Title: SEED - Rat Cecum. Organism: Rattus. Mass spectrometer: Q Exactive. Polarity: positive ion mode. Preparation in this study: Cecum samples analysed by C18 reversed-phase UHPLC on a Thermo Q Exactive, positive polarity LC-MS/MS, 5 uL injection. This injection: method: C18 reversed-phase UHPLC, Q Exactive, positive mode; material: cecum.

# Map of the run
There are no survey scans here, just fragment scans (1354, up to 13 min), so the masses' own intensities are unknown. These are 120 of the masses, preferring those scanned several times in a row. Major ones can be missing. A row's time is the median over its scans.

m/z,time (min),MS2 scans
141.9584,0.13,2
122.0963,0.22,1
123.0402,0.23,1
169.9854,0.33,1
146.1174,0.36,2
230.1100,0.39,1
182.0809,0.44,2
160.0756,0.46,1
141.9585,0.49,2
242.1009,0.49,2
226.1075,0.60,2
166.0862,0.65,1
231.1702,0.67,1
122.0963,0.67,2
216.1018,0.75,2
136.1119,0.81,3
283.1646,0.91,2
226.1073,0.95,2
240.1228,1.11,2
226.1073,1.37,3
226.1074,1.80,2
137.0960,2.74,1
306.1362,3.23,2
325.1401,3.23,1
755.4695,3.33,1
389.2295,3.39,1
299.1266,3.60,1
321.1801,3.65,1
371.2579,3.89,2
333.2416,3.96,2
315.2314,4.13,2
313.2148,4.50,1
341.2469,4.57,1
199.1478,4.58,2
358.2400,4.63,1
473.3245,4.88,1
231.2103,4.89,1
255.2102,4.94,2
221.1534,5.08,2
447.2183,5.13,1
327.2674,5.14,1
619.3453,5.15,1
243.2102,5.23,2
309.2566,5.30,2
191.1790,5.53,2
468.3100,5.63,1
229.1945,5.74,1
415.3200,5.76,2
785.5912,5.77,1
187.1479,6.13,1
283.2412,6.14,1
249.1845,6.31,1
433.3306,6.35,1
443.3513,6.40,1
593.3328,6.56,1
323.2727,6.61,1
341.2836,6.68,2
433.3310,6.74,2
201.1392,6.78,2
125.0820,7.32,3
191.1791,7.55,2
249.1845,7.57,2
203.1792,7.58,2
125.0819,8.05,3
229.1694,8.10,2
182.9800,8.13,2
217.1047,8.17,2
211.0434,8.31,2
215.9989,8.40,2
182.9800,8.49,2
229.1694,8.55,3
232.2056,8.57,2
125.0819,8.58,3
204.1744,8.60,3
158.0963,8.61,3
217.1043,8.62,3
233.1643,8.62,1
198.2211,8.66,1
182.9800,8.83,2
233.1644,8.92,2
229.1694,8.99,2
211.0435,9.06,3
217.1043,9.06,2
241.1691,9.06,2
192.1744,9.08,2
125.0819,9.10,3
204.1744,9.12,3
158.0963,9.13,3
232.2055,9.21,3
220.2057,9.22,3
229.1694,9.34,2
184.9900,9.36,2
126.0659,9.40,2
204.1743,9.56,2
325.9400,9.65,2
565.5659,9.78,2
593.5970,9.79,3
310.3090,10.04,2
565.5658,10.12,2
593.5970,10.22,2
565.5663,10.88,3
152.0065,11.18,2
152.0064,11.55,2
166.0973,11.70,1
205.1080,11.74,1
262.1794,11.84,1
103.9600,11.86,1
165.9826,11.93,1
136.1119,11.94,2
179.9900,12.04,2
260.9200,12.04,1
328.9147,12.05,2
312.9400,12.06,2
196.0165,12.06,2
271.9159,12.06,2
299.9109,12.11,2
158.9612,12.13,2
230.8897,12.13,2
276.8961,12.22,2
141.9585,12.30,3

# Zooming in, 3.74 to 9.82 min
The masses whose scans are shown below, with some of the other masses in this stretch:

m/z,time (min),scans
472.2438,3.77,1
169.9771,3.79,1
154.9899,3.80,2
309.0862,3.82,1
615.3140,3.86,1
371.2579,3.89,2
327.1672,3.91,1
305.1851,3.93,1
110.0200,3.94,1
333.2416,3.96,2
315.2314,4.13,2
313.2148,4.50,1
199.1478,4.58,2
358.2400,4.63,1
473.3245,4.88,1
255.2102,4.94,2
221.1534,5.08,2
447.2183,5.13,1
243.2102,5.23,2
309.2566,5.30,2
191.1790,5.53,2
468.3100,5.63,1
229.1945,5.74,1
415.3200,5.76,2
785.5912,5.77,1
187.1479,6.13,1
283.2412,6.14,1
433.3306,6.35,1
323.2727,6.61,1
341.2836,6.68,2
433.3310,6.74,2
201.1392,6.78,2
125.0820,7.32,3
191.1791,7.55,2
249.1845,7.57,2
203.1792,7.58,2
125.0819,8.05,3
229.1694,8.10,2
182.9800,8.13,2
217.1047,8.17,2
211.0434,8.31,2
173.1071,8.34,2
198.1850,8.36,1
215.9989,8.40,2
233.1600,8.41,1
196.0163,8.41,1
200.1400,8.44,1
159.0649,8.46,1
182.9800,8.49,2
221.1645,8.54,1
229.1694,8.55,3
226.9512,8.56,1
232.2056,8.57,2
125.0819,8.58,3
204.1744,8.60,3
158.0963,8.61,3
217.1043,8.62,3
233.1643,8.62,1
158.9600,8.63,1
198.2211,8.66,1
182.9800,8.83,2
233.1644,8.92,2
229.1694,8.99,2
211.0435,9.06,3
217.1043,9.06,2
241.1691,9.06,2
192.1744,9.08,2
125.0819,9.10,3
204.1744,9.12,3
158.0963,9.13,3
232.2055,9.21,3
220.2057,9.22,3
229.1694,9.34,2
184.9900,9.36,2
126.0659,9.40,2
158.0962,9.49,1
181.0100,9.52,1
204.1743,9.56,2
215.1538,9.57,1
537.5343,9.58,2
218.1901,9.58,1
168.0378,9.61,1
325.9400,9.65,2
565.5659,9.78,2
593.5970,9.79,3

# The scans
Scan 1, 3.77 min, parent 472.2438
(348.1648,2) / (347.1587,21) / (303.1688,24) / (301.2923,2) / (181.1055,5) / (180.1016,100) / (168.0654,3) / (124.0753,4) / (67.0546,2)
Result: Tentative formulas, best first: C25H34N3O6+ 0.51. If right, neutral C25H33N3O6, [M+H]+. If C25H34N3O6+: assigned ions: 347.1587 C18H23N2O5+, 303.1688 C17H23N2O3+, 180.1016 C10H14NO2+. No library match.

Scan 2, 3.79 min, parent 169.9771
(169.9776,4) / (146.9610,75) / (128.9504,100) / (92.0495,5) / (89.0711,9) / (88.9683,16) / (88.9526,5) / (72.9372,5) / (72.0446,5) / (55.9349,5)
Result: Likely inorganic or metal-containing ion. (p = 0.80)

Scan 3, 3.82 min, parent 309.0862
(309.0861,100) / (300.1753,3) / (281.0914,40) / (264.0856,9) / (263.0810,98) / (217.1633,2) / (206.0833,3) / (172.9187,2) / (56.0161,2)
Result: [M+H]+ of C17H12N2O4, probably Flazin, O=C(O)c1cc2c([nH]c3ccccc32)c(-c2ccc(CO)o2)n1. (p = 0.74).
Ranked candidates for C17H12N2O4 [M+H]+:
- Flazin, O=C(O)c1cc2c([nH]c3ccccc32)c(-c2ccc(CO)o2)n1 74%
- none of these 26%
Fragment ions:
- 263.0810 C16H11N2O2+
- 281.0914 C16H13N2O3+
- 309.0861 precursor

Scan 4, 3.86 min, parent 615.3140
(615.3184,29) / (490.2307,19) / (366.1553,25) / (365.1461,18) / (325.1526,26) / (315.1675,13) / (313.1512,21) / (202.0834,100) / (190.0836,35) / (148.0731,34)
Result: [M+Na]+ of C33H44N4O6; best candidate, uncertain: Urobilinogen, CCC1=C(C)C(Cc2[nH]c(Cc3[nH]c(CC4NC(=O)C(C)=C4CC)c(C)c3CCC(=O)O)c(CCC(=O)O)c2C)NC1=O. (p = 0.68).
Ranked candidates for C33H44N4O6 [M+Na]+:
- Urobilinogen, CCC1=C(C)C(Cc2[nH]c(Cc3[nH]c(CC4NC(=O)C(C)=C4CC)c(C)c3CCC(=O)O)c(CCC(=O)O)c2C)NC1=O 68%
- CCC1=C(C)C(Cc2[nH]c(Cc3[nH]c(CC4NC(=O)C(CC)=C4C)c(C)c3CCC(=O)O)c(CCC(=O)O)c2C)NC1=O 8%
- none of these 24%
Fragment ions:
- 148.0731 C7H11NNaO+
- 190.0836 C9H13NNaO2+
- 202.0834 C10H13NNaO2+
- 315.1675 C16H24N2NaO3+
- 325.1526 C17H22N2NaO3+
- 366.1553 C19H23N2NaO4+•
- 490.2307 C26H33N3NaO5+
- 615.3184 precursor

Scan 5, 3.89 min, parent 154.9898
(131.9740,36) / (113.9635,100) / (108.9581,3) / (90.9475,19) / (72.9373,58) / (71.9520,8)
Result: Likely inorganic or metal-containing ion. (p = 0.80)

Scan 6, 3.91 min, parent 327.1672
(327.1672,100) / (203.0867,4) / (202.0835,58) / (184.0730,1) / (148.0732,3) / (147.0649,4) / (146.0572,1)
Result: Ion formula probably C17H24N2NaO3+. (p = 0.69).
Fragment ions:
- 148.0732 C7H11NNaO+
- 202.0835 C10H13NNaO2+
- 327.1672 precursor

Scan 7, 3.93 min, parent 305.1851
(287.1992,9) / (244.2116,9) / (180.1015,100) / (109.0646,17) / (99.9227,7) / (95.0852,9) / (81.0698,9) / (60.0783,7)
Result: Ion formula probably C17H25N2O3+. A better scan would help confirm this. (p = 0.74).
Fragment ions:
- 81.0698 C6H9+
- 95.0852 C7H11+
- 109.0646 C7H9O+
- 180.1015 C10H14NO2+

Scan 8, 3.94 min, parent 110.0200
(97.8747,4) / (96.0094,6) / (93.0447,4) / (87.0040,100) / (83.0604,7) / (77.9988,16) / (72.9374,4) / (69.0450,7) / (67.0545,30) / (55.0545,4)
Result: Likely inorganic or metal-containing ion. A better scan would help confirm this. (p = 0.90)

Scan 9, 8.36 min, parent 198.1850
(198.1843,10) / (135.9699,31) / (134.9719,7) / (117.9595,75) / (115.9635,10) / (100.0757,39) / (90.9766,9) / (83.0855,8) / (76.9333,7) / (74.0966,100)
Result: Ion C12H24NO+, likely [M+H]+ of C12H23NO; structure open. (p = 0.73).
Fragment ions:
- 74.0966 C4H12N+
- 83.0855 C6H11+
- 100.0757 C5H10NO+
- 198.1843 precursor

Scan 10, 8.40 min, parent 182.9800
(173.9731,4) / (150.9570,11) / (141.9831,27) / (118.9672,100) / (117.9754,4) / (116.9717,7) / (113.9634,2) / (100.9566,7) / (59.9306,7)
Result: Likely inorganic or metal-containing ion. (p = 0.80)

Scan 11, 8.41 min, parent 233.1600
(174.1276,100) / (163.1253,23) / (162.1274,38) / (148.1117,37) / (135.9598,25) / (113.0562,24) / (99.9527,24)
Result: No formula scored well. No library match.

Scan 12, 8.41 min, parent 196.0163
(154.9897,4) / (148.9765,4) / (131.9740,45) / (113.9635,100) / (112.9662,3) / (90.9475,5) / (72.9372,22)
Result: Likely inorganic or metal-containing ion. (p = 0.80)

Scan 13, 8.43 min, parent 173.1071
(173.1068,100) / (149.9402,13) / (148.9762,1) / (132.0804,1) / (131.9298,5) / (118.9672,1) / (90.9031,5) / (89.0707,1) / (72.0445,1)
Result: Likely inorganic or metal-containing ion. (p = 0.80)

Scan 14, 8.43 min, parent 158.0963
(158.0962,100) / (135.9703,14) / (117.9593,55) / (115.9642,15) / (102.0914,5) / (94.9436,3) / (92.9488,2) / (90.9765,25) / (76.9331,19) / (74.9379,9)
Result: Likely inorganic or metal-containing ion. (p = 0.80)

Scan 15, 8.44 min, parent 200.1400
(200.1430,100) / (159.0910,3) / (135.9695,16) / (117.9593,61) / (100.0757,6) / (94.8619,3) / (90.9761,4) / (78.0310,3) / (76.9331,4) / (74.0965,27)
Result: Small ions: 100.0757 C5H10NO+, 74.0965 C4H12N+. No formula scored well. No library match.

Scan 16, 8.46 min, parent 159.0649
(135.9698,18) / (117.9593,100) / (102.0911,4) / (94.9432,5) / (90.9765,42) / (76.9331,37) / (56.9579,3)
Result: Likely inorganic or metal-containing ion. (p = 0.80)

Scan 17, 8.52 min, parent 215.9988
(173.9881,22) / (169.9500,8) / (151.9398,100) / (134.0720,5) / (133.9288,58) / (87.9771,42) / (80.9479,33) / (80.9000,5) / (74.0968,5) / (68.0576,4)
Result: Likely inorganic or metal-containing ion. (p = 0.80)

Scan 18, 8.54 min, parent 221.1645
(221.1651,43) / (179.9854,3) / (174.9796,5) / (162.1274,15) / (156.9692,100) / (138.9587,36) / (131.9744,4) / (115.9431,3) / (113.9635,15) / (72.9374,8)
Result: Likely inorganic or metal-containing ion. (p = 0.80)

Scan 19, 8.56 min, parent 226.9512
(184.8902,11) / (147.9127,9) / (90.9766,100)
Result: Likely salt cluster ion. A better scan would help confirm this. (p = 0.95)

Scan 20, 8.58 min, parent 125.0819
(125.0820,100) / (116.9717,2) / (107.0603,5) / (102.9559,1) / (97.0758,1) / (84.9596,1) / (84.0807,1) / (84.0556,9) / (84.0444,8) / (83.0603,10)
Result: Ion formula probably C5H9N4+. (p = 0.88).
Fragment ions:
- 83.0603 C4H7N2+
- 84.0556 C3H6N3+
- 125.0820 precursor

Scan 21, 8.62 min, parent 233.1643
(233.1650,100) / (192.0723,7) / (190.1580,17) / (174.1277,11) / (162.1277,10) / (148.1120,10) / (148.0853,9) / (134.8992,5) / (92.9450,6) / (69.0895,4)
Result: Composition C14H21N2O+; not identified further. A better scan would help confirm this. (p = 0.97).
Fragment ions:
- 148.1120 C10H14N+
- 162.1277 C11H16N+
- 174.1277 C12H16N+
- 190.1580 C13H20N+
- 233.1650 precursor

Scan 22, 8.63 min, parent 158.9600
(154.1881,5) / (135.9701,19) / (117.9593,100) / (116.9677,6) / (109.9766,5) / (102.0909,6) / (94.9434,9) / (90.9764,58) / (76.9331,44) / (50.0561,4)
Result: Likely inorganic or metal-containing ion. (p = 0.80)

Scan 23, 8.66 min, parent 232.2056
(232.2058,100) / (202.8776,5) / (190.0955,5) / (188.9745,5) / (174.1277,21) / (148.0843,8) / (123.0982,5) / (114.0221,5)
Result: Ion formula probably C16H26N+.

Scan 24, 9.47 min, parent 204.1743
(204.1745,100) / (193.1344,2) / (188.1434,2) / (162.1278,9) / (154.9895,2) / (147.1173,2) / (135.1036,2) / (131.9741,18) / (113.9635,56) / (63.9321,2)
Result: Ion formula probably C14H22N+. A better scan would help confirm this.

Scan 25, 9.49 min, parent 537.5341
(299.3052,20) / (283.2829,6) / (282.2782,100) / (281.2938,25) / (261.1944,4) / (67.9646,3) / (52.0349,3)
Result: [M+H]+ of C34H68N2O2; a weak lead is N-[2-(hexadecanoylamino)ethyl]hexadecanamide, CCCCCCCCCCCCCCCC(=O)NCCNC(=O)CCCCCCCCCCCCCCC or something close to it. (p = 0.68).
Fragment ions:
- 281.2938 C18H37N2+
- 282.2782 C18H36NO+
- 299.3052 C18H39N2O+

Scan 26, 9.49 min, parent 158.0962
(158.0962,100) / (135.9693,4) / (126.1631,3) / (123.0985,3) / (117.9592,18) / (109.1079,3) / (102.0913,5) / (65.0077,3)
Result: Likely inorganic or metal-containing ion. A better scan would help confirm this. (p = 0.78)

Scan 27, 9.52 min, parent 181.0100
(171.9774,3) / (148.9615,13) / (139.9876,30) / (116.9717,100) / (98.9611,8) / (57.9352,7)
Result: Likely inorganic or metal-containing ion. (p = 0.80)

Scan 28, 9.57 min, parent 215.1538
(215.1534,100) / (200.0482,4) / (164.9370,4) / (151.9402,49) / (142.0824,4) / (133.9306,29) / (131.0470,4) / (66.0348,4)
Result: Ion formula probably C14H19N2+. Another ion of the same compound would help confirm this.

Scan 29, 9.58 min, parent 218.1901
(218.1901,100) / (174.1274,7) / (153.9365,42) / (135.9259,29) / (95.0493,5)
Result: Ion formula probably C15H24N+. A better scan would help confirm this.

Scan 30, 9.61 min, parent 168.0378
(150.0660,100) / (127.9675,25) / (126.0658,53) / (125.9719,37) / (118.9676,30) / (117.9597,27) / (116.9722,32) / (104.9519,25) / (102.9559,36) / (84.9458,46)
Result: Likely inorganic or metal-containing ion. A better scan would help confirm this. (p = 0.78)

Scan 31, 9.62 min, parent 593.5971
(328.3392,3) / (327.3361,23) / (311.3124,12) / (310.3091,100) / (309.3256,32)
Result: Likely CCCCCCCCCCCCCCCCCC(=O)NCCNC(=O)CCCCCCCCCCCCCCCCC or a close isomer (C38H76N2O2, [M+H]+). (p = 0.75).
Fragment ions:
- 309.3256 C20H41N2+
- 310.3091 C20H40NO+
- 327.3361 C20H43N2O+

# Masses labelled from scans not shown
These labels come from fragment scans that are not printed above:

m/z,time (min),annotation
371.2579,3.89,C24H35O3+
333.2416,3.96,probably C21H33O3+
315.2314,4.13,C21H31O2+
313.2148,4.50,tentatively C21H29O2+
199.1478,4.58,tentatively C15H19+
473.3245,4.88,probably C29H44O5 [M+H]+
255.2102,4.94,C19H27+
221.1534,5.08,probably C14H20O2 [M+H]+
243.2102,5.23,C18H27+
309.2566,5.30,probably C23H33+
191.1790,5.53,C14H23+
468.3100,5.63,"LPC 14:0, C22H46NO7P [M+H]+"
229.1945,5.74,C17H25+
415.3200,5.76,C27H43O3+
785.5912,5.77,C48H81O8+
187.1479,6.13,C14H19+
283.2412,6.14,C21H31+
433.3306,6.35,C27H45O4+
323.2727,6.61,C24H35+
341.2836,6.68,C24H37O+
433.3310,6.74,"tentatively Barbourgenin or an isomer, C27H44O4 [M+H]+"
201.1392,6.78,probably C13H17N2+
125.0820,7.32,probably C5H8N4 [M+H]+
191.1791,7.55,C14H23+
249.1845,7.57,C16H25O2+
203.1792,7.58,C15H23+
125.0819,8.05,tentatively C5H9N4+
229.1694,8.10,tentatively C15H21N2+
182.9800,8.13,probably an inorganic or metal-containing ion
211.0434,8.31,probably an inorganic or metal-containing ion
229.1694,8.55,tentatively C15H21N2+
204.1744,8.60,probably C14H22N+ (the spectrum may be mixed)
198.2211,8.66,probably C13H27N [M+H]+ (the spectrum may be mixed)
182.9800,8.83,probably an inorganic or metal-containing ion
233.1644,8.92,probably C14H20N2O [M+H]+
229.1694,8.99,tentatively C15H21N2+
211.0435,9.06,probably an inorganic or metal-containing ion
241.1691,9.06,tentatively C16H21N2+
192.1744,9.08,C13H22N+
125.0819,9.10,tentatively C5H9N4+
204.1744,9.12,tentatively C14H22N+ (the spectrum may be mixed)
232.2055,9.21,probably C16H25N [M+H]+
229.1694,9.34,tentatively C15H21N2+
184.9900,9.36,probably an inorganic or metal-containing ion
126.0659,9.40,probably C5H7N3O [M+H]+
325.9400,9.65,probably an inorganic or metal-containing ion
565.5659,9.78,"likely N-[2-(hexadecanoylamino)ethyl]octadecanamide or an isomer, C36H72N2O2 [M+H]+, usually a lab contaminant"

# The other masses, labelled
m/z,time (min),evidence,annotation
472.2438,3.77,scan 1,unknown
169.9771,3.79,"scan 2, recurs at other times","probably an inorganic or metal-containing ion (perhaps background, or a peak's tail)"
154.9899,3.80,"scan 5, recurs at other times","probably an inorganic or metal-containing ion (perhaps background, or a peak's tail)"
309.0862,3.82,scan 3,"likely Flazin, C17H12N2O4 [M+H]+"
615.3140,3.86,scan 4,"tentatively Urobilinogen, C33H44N4O6 [M+Na]+"
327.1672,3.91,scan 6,tentatively C17H24N2NaO3+
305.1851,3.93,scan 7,tentatively C17H25N2O3+
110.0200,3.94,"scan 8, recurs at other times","probably an inorganic or metal-containing ion (perhaps background, or a peak's tail)"
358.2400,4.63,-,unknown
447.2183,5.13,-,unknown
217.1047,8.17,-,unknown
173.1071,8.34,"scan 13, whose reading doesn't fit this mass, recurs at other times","unknown (perhaps background, or a peak's tail)"
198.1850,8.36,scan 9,probably C12H23NO [M+H]+
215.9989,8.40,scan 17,probably an inorganic or metal-containing ion
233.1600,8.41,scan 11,unknown
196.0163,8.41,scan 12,probably an inorganic or metal-containing ion
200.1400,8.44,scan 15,unknown
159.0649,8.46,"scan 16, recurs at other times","probably an inorganic or metal-containing ion (perhaps background, or a peak's tail)"
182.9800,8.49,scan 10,probably an inorganic or metal-containing ion
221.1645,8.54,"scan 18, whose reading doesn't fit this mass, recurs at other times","unknown (perhaps background, or a peak's tail)"
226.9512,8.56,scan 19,probably a salt cluster ion
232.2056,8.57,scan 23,tentatively C16H26N+
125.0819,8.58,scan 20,tentatively C5H9N4+
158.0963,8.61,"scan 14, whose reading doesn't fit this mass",unknown
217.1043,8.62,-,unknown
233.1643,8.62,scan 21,probably C14H21N2O+
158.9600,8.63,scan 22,probably an inorganic or metal-containing ion
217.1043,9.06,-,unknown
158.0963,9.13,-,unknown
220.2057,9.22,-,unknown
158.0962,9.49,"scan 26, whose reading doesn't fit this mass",unknown
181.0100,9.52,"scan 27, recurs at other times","probably an inorganic or metal-containing ion (perhaps background, or a peak's tail)"
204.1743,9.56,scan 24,tentatively C14H22N+
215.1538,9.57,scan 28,tentatively C14H19N2+
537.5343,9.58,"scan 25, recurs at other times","tentatively N-[2-(hexadecanoylamino)ethyl]hexadecanamide or an isomer, C34H68N2O2 [M+H]+, usually a lab contaminant (perhaps background, or a peak's tail)"
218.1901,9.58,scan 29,tentatively C15H24N+
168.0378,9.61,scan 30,probably an inorganic or metal-containing ion
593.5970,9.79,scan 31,"likely CCCCCCCCCCCCCCCCCC(=O)NCCNC(=O)CCCCCCCCCCCCCCCCC or an isomer, C38H76N2O2 [M+H]+, usually a lab contaminant"